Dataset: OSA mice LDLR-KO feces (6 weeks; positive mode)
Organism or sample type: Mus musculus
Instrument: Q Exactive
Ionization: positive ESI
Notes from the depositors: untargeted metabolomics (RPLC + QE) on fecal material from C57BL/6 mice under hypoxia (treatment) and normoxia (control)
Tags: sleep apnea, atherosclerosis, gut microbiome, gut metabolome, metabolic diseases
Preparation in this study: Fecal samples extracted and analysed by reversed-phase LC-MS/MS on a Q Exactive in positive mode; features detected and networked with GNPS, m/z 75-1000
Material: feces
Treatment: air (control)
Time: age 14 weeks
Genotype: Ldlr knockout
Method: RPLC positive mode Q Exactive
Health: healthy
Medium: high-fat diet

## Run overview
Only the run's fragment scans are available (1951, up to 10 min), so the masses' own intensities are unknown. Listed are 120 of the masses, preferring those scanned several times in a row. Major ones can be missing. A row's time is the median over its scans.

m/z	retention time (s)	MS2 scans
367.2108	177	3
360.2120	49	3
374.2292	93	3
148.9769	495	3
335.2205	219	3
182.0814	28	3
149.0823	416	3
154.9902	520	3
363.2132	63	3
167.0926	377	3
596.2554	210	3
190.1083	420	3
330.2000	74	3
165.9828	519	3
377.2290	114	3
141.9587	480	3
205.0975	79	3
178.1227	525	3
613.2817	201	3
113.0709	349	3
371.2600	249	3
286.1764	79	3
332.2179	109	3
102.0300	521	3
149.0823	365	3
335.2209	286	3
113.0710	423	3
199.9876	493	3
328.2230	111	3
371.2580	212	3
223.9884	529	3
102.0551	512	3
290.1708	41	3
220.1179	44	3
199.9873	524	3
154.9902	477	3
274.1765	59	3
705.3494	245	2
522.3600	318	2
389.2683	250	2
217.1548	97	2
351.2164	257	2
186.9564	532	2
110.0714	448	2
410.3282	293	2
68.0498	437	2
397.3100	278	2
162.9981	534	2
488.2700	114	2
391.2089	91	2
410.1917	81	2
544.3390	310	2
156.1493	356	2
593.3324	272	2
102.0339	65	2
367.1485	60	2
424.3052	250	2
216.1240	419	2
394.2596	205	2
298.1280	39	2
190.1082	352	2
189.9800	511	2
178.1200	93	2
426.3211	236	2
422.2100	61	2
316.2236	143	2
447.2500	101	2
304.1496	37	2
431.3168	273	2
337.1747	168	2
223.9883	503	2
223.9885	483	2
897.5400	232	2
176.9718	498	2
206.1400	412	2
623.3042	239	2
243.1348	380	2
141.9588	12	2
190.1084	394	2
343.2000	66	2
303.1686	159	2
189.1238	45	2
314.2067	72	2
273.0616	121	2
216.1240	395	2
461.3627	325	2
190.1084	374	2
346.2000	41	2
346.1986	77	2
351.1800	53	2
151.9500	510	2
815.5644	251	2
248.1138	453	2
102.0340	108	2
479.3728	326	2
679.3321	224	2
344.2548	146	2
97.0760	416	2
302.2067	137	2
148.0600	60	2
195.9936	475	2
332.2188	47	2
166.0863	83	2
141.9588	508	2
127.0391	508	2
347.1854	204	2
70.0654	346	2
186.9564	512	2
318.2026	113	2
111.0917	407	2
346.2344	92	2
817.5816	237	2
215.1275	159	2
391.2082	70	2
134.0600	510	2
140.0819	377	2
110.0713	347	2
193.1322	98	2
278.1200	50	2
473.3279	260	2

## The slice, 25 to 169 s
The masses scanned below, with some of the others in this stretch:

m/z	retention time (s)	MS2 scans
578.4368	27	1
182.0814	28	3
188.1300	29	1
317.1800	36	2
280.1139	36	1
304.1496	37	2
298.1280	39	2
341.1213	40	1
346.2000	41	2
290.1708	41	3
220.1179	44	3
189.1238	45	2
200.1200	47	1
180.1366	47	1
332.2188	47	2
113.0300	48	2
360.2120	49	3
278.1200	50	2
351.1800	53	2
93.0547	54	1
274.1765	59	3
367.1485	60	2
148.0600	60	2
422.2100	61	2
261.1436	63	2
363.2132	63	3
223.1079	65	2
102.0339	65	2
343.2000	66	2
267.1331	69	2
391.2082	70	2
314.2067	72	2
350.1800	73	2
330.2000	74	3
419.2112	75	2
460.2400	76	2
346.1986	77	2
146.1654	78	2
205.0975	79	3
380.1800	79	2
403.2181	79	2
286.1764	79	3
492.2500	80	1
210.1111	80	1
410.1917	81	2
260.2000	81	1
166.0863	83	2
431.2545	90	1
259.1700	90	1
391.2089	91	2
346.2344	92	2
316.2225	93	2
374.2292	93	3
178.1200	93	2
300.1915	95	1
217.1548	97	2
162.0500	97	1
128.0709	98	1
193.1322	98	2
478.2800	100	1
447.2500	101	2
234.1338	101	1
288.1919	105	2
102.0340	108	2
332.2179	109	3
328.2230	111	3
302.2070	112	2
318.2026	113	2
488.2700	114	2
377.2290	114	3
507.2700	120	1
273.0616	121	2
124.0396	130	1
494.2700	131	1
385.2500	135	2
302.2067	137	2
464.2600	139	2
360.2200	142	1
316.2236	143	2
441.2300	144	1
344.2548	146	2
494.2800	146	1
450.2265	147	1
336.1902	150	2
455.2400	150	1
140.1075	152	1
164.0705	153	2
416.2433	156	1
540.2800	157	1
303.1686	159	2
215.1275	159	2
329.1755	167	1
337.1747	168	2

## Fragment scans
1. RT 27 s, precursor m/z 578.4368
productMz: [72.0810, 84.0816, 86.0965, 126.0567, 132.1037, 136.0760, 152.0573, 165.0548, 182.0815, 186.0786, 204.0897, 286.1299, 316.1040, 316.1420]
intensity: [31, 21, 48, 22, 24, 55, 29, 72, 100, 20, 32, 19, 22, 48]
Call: By mass alone: 86.0965 C5H12N+, 84.0816 C5H10N+, 72.0810 C4H10N+. Possible markers: 86.0965 (leucine or isoleucine immonium), 84.0816 (lysine or pipecolate immonium).

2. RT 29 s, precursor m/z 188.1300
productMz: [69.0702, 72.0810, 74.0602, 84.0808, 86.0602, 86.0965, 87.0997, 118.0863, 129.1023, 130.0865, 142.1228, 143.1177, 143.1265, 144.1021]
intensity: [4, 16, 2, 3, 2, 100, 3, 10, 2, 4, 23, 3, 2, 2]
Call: By mass alone: 118.0863 C5H12NO2+, 86.0965 C5H12N+, 72.0810 C4H10N+. Possible markers: 86.0965 (leucine or isoleucine immonium).

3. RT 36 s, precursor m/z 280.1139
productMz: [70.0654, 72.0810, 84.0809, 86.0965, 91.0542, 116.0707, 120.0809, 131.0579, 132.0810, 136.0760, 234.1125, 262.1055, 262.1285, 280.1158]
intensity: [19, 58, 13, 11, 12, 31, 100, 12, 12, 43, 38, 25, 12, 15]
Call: By mass alone: 120.0809 C8H10N+, 116.0707 C5H10NO2+, 91.0542 C7H7+, 86.0965 C5H12N+, 84.0809 C5H10N+, 72.0810 C4H10N+, 70.0654 C4H8N+. Possible markers: 120.0809 (phenylalanine immonium), 70.0654 (proline immonium). Formula candidates: C9H18N3O7+ 0.40; C12H19NNaO5+ 0.08.

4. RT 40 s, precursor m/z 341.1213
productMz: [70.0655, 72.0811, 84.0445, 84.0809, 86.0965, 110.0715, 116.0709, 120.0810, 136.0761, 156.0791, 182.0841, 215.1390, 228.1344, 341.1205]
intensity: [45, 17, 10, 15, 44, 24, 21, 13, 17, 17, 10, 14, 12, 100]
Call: By mass alone: 136.0761 C8H10NO+, 120.0810 C8H10N+, 116.0709 C5H10NO2+, 86.0965 C5H12N+, 84.0809 C5H10N+, 84.0445 C4H6NO+, 72.0811 C4H10N+, 70.0655 C4H8N+. Possible markers: 136.0761 (tyrosine immonium), 120.0810 (phenylalanine immonium), 86.0965 (leucine or isoleucine immonium).

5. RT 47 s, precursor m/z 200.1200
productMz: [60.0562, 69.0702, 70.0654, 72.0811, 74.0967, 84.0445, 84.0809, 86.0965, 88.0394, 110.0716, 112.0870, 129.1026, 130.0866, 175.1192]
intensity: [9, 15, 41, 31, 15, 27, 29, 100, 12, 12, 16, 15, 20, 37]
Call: By mass alone: 86.0965 C5H12N+, 84.0809 C5H10N+, 74.0967 C4H12N+, 72.0811 C4H10N+, 70.0654 C4H8N+, 69.0702 C5H9+. Possible markers: 86.0965 (leucine or isoleucine immonium), 84.0809 (lysine or pipecolate immonium), 70.0654 (proline immonium).

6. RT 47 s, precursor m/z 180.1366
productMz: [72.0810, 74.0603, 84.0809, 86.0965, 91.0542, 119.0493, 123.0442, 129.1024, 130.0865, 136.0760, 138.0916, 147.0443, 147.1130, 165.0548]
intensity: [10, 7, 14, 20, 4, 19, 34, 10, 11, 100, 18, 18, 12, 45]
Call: By mass alone: 86.0965 C5H12N+, 84.0809 C5H10N+, 74.0603 C3H8NO+, 72.0810 C4H10N+. Possible markers: 86.0965 (leucine or isoleucine immonium).

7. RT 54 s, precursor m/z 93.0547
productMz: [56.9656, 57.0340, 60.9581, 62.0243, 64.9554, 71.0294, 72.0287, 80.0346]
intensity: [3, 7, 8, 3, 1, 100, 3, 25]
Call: Ion formula C3H9O3+; adduct and structure open. Some main peaks are unassigned, so the spectrum may be mixed.

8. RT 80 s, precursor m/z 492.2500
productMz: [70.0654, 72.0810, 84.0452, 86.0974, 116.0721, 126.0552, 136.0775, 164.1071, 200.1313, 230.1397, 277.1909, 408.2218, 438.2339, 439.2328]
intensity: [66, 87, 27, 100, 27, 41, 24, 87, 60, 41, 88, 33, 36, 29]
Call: By mass alone: 86.0974 C5H12N+, 84.0452 C4H6NO+, 72.0810 C4H10N+, 70.0654 C4H8N+. Possible markers: 86.0974 (leucine or isoleucine immonium), 84.0452 (glutamate or glutamine fragment), 70.0654 (proline immonium).

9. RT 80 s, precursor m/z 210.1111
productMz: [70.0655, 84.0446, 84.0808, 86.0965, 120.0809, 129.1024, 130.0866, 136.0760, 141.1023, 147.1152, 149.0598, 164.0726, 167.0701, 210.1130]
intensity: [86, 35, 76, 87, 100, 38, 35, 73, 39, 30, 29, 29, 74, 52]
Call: Tentative composition C11H16NO3+. This spectrum alone may not be enough to confirm it.
Peak assignments: 70.0655 C4H8N+ | 84.0446 C4H6NO+ | 84.0808 C5H10N+ | 86.0965 C5H12N+ | 120.0809 C8H10N+ (C3H6O3 lost) | 130.0866 C6H12NO2+ (C5H4O lost) | 136.0760 C8H10NO+ (C3H6O2 lost) | 149.0598 C9H9O2+ (C2H7NO lost) | 167.0701 C9H11O3+ (C2H5N lost) | 210.1130 precursor

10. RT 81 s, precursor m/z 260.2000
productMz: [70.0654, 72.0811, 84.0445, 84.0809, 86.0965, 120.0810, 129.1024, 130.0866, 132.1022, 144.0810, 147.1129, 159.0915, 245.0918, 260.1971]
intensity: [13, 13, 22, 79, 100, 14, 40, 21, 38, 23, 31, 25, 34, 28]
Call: By mass alone: 144.0810 C10H10N+, 120.0810 C8H10N+, 86.0965 C5H12N+, 84.0809 C5H10N+, 84.0445 C4H6NO+, 72.0811 C4H10N+, 70.0654 C4H8N+. Possible markers: 86.0965 (leucine or isoleucine immonium), 84.0809 (lysine or pipecolate immonium), 84.0445 (glutamate or glutamine fragment).

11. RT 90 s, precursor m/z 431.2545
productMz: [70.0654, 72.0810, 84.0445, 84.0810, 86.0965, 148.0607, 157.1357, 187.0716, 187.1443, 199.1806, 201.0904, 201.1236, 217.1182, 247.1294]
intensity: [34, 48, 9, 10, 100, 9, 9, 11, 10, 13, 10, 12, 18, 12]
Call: By mass alone: 86.0965 C5H12N+, 84.0810 C5H10N+, 84.0445 C4H6NO+, 72.0810 C4H10N+, 70.0654 C4H8N+. Possible markers: 86.0965 (leucine or isoleucine immonium), 70.0654 (proline immonium). Formula candidates: C24H35N2O5+ 0.21.

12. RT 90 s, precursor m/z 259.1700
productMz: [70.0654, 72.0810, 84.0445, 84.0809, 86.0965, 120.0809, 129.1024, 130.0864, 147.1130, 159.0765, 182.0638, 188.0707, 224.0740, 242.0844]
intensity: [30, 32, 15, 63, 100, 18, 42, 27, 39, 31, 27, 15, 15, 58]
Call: By mass alone: 86.0965 C5H12N+, 84.0809 C5H10N+, 72.0810 C4H10N+, 70.0654 C4H8N+. Possible markers: 86.0965 (leucine or isoleucine immonium), 84.0809 (lysine or pipecolate immonium), 70.0654 (proline immonium).

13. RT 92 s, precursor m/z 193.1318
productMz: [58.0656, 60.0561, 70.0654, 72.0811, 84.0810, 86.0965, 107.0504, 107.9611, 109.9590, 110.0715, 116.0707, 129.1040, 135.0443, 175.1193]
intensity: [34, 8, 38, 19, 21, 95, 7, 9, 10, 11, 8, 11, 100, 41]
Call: By mass alone: 86.0965 C5H12N+, 84.0810 C5H10N+, 72.0811 C4H10N+, 70.0654 C4H8N+, 58.0656 C3H8N+. Possible markers: 86.0965 (leucine or isoleucine immonium), 84.0810 (lysine or pipecolate immonium), 70.0654 (proline immonium).

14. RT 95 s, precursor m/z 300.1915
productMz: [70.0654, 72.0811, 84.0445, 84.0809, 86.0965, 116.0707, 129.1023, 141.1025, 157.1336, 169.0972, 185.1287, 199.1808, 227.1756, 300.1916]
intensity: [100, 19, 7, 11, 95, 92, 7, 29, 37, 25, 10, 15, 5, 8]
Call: C14H26N3O4+; most likely C14H25N3O4 as [M+H]+. No structure assigned.
Peak assignments: 70.0654 C4H8N+ | 72.0811 C4H10N+ | 84.0445 C4H6NO+ | 84.0809 C5H10N+ | 86.0965 C5H12N+ | 116.0707 C5H10NO2+ | 129.1023 C6H13N2O+ | 141.1025 C7H13N2O+ | 157.1336 C8H17N2O+ | 169.0972 C8H13N2O2+ | 185.1287 C9H17N2O2+ | 199.1808 C11H23N2O+ | 227.1756 C12H23N2O2+ (C2H3NO2 lost) | 300.1916 precursor
Chance of each structure for C14H25N3O4 [M+H]+: Ala-Ile-Pro, CCC(C)C(NC(=O)C(C)N)C(=O)N1CCCC1C(=O)O, p=50% | Ala-Leu-Pro, CC(C)CC(NC(=O)C(C)N)C(=O)N1CCCC1C(=O)O, p=4% | Leu-Ala-Pro, CC(C)CC(N)C(=O)NC(C)C(=O)N1CCCC1C(=O)O, p=3% | other, p=43%

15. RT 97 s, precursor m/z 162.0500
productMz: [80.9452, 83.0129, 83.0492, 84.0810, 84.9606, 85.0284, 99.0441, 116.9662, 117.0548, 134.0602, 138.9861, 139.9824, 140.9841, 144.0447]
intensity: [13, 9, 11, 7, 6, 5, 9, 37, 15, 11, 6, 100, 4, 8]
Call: Not annotated.

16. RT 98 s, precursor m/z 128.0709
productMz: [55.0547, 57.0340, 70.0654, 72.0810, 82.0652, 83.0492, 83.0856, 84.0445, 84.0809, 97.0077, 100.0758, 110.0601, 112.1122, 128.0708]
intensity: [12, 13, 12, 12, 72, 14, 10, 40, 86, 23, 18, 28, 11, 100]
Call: C6H10NO2+; most likely C6H9NO2 as [M+H]+. No structure assigned.
Peak assignments: 55.0547 C4H7+ (C2H3NO2 lost) | 57.0340 C3H5O+ (C3H5NO lost) | 70.0654 C4H8N+ (C2H2O2 lost) | 72.0810 C4H10N+ (C2O2 lost) | 82.0652 C5H8N+ (CH2O2 lost) | 83.0492 C5H7O+ (CH3NO lost) | 84.0445 C4H6NO+ (C2H4O lost) | 84.0809 C5H10N+ (CO2 lost) | 100.0758 C5H10NO+ (CO lost) | 110.0601 C6H8NO+ (H2O lost) | 128.0708 precursor
Chance of each structure for C6H11NO3 [M+H-H2O]+: Allysine, NC(CCCC=O)C(=O)O, p=10% | 5-oxo-norleucine, CC(=O)CCC(N)C(=O)O, p=5% | other, p=85%

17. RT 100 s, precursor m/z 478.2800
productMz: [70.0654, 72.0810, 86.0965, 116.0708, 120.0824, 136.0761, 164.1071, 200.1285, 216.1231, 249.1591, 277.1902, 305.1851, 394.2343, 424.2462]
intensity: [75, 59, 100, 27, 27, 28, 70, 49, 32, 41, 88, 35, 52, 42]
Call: By mass alone: 136.0761 C8H10NO+, 116.0708 C5H10NO2+, 86.0965 C5H12N+, 72.0810 C4H10N+, 70.0654 C4H8N+. Possible markers: 136.0761 (tyrosine immonium), 86.0965 (leucine or isoleucine immonium), 70.0654 (proline immonium).

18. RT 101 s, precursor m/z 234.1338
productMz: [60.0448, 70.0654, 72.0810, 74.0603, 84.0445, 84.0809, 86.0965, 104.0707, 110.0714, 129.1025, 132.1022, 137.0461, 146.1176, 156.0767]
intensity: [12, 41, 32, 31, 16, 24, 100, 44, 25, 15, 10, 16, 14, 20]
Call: C10H20NO5+; most likely C10H19NO5 as [M+H]+. No structure assigned. Likely class: Carboxylic acids and derivatives.
Peak assignments: 60.0448 C2H6NO+ | 70.0654 C4H8N+ | 72.0810 C4H10N+ | 74.0603 C3H8NO+ | 84.0445 C4H6NO+ | 84.0809 C5H10N+ | 86.0965 C5H12N+ | 104.0707 C4H10NO2+ | 132.1022 C6H14NO2+ | 146.1176 C7H16NO2+ (C3H4O3 lost)
Chance of each structure for C10H19NO5 [M+H]+: Hopantenic acid, CC(C)(CO)C(O)C(=O)NCCCC(=O)O, p=11% | CC(CNC(=O)C(O)C(C)(C)CO)C(=O)O, p=4% | other, p=85%

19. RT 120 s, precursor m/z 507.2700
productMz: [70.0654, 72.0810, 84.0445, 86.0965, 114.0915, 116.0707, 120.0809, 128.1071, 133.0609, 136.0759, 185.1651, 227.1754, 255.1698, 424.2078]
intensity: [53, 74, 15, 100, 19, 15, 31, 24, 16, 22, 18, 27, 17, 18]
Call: By mass alone: 120.0809 C8H10N+, 116.0707 C5H10NO2+, 86.0965 C5H12N+, 84.0445 C4H6NO+, 72.0810 C4H10N+, 70.0654 C4H8N+. Possible markers: 120.0809 (phenylalanine immonium), 86.0965 (leucine or isoleucine immonium), 70.0654 (proline immonium). Formula candidates: C26H39N2O8+ 0.11.

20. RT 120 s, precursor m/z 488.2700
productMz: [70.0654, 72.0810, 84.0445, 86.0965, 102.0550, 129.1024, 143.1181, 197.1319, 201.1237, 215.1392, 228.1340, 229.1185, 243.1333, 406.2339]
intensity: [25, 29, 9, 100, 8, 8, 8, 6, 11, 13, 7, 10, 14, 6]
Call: Tentative composition C21H38N5O8+.
Peak assignments: 70.0654 C4H8N+ | 72.0810 C4H10N+ | 84.0445 C4H6NO+ | 86.0965 C5H12N+ | 102.0550 C4H8NO2+ | 129.1024 C6H13N2O+ | 143.1181 C7H15N2O+ | 197.1319 C15H17+ | 201.1237 C9H17N2O3+ | 215.1392 C10H19N2O3+ | 228.1340 C10H18N3O3+ | 229.1185 C10H17N2O4+ | 243.1333 C11H19N2O4+

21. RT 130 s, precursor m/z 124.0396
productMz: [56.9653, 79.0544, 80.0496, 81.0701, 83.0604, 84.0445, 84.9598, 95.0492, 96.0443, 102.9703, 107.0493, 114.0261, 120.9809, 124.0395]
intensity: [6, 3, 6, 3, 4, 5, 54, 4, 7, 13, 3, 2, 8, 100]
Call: Tentative composition C6H6NO2+. This spectrum alone may not be enough to confirm it.

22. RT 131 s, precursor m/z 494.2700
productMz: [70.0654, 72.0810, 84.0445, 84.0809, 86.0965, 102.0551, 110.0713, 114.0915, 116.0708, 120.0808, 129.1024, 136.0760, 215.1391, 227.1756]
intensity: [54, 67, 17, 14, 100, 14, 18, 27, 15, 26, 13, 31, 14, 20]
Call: By mass alone: 120.0808 C8H10N+, 116.0708 C5H10NO2+, 102.0551 C4H8NO2+, 86.0965 C5H12N+, 84.0809 C5H10N+, 84.0445 C4H6NO+, 72.0810 C4H10N+, 70.0654 C4H8N+. Possible markers: 120.0808 (phenylalanine immonium), 86.0965 (leucine or isoleucine immonium), 84.0445 (glutamate or glutamine fragment).

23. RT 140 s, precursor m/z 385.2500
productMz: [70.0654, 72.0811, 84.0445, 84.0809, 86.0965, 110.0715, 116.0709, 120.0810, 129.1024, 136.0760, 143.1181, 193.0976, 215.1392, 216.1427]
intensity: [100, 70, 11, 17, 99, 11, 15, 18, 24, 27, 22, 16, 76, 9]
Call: By mass alone: 120.0810 C8H10N+, 116.0709 C5H10NO2+, 86.0965 C5H12N+, 84.0809 C5H10N+, 84.0445 C4H6NO+, 72.0811 C4H10N+, 70.0654 C4H8N+. Possible markers: 120.0810 (phenylalanine immonium), 86.0965 (leucine or isoleucine immonium), 84.0809 (lysine or pipecolate immonium). Formula candidates: C23H33N2O3+ 0.18; C20H37N2O3S+ 0.09.

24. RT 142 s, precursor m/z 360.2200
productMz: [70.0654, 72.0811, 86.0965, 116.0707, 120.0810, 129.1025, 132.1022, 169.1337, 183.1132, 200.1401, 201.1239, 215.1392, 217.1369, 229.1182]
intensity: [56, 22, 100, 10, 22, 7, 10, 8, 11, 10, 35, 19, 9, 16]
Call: By mass alone: 120.0810 C8H10N+, 116.0707 C5H10NO2+, 86.0965 C5H12N+, 72.0811 C4H10N+, 70.0654 C4H8N+. Possible markers: 120.0810 (phenylalanine immonium), 86.0965 (leucine or isoleucine immonium), 70.0654 (proline immonium).

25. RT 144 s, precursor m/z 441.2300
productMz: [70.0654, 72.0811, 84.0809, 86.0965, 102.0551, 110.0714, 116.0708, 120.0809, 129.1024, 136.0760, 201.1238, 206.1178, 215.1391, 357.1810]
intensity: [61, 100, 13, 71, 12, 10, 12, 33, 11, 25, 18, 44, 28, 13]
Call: By mass alone: 120.0809 C8H10N+, 116.0708 C5H10NO2+, 102.0551 C4H8NO2+, 86.0965 C5H12N+, 84.0809 C5H10N+, 72.0811 C4H10N+, 70.0654 C4H8N+. Possible markers: 120.0809 (phenylalanine immonium), 86.0965 (leucine or isoleucine immonium), 70.0654 (proline immonium).

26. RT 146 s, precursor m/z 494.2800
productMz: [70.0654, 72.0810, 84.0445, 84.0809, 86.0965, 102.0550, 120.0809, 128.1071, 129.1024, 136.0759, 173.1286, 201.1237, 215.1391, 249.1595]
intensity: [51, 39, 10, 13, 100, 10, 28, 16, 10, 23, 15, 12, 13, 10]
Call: By mass alone: 120.0809 C8H10N+, 102.0550 C4H8NO2+, 86.0965 C5H12N+, 84.0809 C5H10N+, 84.0445 C4H6NO+, 72.0810 C4H10N+, 70.0654 C4H8N+. Possible markers: 120.0809 (phenylalanine immonium), 86.0965 (leucine or isoleucine immonium), 70.0654 (proline immonium).

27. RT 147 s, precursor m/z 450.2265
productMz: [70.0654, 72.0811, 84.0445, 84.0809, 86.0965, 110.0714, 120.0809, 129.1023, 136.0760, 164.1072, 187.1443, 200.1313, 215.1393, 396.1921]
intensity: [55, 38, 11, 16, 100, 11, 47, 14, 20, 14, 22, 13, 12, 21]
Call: By mass alone: 120.0809 C8H10N+, 86.0965 C5H12N+, 84.0809 C5H10N+, 84.0445 C4H6NO+, 72.0811 C4H10N+, 70.0654 C4H8N+. Possible markers: 120.0809 (phenylalanine immonium), 86.0965 (leucine or isoleucine immonium), 84.0809 (lysine or pipecolate immonium).

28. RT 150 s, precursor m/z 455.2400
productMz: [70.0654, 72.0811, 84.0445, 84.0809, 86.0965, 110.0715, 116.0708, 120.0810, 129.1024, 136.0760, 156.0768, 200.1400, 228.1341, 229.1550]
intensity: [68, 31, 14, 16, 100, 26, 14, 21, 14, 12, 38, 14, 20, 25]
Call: By mass alone: 120.0810 C8H10N+, 116.0708 C5H10NO2+, 86.0965 C5H12N+, 84.0809 C5H10N+, 84.0445 C4H6NO+, 72.0811 C4H10N+, 70.0654 C4H8N+. Possible markers: 120.0810 (phenylalanine immonium), 86.0965 (leucine or isoleucine immonium), 84.0809 (lysine or pipecolate immonium).

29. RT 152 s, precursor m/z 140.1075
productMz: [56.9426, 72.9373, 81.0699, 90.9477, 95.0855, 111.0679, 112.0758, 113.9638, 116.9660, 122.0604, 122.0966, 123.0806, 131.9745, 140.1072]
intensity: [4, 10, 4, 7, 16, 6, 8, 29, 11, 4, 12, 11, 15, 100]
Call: Ion formula C8H14NO+; adduct and structure open.

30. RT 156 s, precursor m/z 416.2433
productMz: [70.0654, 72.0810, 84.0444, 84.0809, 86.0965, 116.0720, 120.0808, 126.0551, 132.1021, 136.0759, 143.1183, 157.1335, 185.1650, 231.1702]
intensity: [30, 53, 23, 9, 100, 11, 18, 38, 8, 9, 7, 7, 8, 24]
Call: By mass alone: 120.0808 C8H10N+, 86.0965 C5H12N+, 84.0809 C5H10N+, 84.0444 C4H6NO+, 72.0810 C4H10N+, 70.0654 C4H8N+. Possible markers: 120.0808 (phenylalanine immonium), 86.0965 (leucine or isoleucine immonium), 84.0444 (glutamate or glutamine fragment).

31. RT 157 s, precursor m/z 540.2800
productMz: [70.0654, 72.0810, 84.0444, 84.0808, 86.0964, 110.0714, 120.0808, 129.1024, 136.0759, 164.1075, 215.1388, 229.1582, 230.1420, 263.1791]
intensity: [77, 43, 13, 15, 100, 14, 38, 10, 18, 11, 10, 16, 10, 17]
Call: Tentative composition C28H38N5O6+. This scan alone may not settle the call.
Peak assignments: 70.0654 C4H8N+ | 72.0810 C4H10N+ | 84.0444 C4H6NO+ | 84.0808 C5H10N+ | 86.0964 C5H12N+ | 110.0714 C5H8N3+ | 120.0808 C8H10N+ | 129.1024 C6H13N2O+ | 136.0759 C8H10NO+ | 164.1075 C10H14NO+ | 215.1388 C10H19N2O3+ | 229.1582 C16H21O+ | 230.1420 C14H18N2O+• | 263.1791 C20H23+
Chance of each structure for C28H37N5O6 [M+H]+: CCC(C)C(N)C(=O)NC(Cc1ccccc1)C(=O)NC(Cc1ccccc1)C(=O)NC(CC(N)=O)C(=O)O (in silico), p=11% | other, p=89%

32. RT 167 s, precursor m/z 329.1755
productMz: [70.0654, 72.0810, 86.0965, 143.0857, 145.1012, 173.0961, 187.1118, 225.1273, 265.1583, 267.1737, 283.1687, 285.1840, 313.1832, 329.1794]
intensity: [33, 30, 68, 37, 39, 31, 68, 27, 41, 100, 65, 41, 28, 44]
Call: Neutral losses: CH2O2 + H2O to 265.1583. By mass alone: 145.1012 C11H13+, 143.0857 C11H11+, 86.0965 C5H12N+, 72.0810 C4H10N+, 70.0654 C4H8N+. Possible markers: 86.0965 (leucine or isoleucine immonium), 70.0654 (proline immonium).

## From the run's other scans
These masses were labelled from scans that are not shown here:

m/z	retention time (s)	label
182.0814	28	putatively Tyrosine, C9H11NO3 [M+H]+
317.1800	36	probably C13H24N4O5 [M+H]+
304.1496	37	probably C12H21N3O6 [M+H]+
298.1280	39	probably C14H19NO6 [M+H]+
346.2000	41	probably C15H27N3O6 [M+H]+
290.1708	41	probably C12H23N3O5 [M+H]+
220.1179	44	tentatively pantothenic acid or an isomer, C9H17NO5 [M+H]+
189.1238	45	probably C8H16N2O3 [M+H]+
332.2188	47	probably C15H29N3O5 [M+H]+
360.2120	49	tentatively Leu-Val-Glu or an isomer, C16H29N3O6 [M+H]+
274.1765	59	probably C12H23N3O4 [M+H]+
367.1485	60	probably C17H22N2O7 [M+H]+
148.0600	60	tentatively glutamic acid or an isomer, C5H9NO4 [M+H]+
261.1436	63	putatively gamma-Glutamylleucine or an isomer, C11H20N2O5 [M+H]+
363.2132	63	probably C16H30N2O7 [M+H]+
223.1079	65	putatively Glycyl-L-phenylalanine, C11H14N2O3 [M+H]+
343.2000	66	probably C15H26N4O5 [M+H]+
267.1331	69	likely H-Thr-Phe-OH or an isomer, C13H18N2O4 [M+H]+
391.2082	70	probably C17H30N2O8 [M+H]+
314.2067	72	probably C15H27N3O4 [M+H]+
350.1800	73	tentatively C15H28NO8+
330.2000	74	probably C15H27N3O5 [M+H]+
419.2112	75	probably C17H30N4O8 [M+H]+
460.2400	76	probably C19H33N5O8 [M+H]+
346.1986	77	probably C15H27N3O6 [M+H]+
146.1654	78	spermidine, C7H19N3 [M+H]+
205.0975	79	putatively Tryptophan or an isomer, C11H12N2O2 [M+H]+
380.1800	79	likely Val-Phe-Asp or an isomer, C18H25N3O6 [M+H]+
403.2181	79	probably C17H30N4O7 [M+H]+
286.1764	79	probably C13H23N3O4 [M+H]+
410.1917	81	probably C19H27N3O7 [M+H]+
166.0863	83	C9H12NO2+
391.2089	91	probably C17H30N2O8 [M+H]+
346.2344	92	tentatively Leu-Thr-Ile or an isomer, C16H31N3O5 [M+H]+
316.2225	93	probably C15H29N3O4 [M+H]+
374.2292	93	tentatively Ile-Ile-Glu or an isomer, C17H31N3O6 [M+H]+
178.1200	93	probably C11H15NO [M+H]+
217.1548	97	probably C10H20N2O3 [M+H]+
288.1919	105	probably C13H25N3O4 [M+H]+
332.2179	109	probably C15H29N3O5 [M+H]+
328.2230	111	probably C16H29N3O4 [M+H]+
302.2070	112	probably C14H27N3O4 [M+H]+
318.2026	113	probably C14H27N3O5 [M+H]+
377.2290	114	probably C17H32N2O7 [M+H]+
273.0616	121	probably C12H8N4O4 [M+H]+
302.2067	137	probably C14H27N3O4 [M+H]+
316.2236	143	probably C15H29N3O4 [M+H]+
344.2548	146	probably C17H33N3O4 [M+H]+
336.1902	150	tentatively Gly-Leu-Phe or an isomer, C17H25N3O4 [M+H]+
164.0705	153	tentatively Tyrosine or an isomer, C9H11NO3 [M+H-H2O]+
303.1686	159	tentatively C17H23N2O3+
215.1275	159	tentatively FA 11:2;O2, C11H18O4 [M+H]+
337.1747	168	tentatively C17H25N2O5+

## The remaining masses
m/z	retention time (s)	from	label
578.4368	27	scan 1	unassigned
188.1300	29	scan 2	unassigned
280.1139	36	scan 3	unassigned
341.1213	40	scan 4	unassigned
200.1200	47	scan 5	unassigned
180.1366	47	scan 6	unassigned
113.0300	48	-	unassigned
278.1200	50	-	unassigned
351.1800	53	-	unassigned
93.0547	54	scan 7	probably C3H9O3+ (the spectrum may be mixed)
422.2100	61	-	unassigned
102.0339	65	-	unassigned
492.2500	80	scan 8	unassigned
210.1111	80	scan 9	tentatively C11H16NO3+
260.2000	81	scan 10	unassigned
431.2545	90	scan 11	unassigned
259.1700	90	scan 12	unassigned
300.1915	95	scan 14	probably C14H25N3O4 [M+H]+
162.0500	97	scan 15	unassigned
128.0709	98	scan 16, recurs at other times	probably C6H9NO2 [M+H]+ (perhaps background, or a peak's tail)
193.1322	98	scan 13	unassigned
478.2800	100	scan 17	unassigned
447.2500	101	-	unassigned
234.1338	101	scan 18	probably C10H19NO5 [M+H]+
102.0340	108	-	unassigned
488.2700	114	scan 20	tentatively C21H38N5O8+
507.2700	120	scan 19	unassigned
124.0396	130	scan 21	tentatively C6H6NO2+
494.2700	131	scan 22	unassigned
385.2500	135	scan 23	unassigned
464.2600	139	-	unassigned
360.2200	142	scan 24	unassigned
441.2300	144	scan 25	unassigned
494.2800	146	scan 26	unassigned
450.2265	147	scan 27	unassigned
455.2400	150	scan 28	unassigned
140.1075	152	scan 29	probably C8H14NO+
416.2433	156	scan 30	unassigned
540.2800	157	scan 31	tentatively C28H38N5O6+
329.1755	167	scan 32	unassigned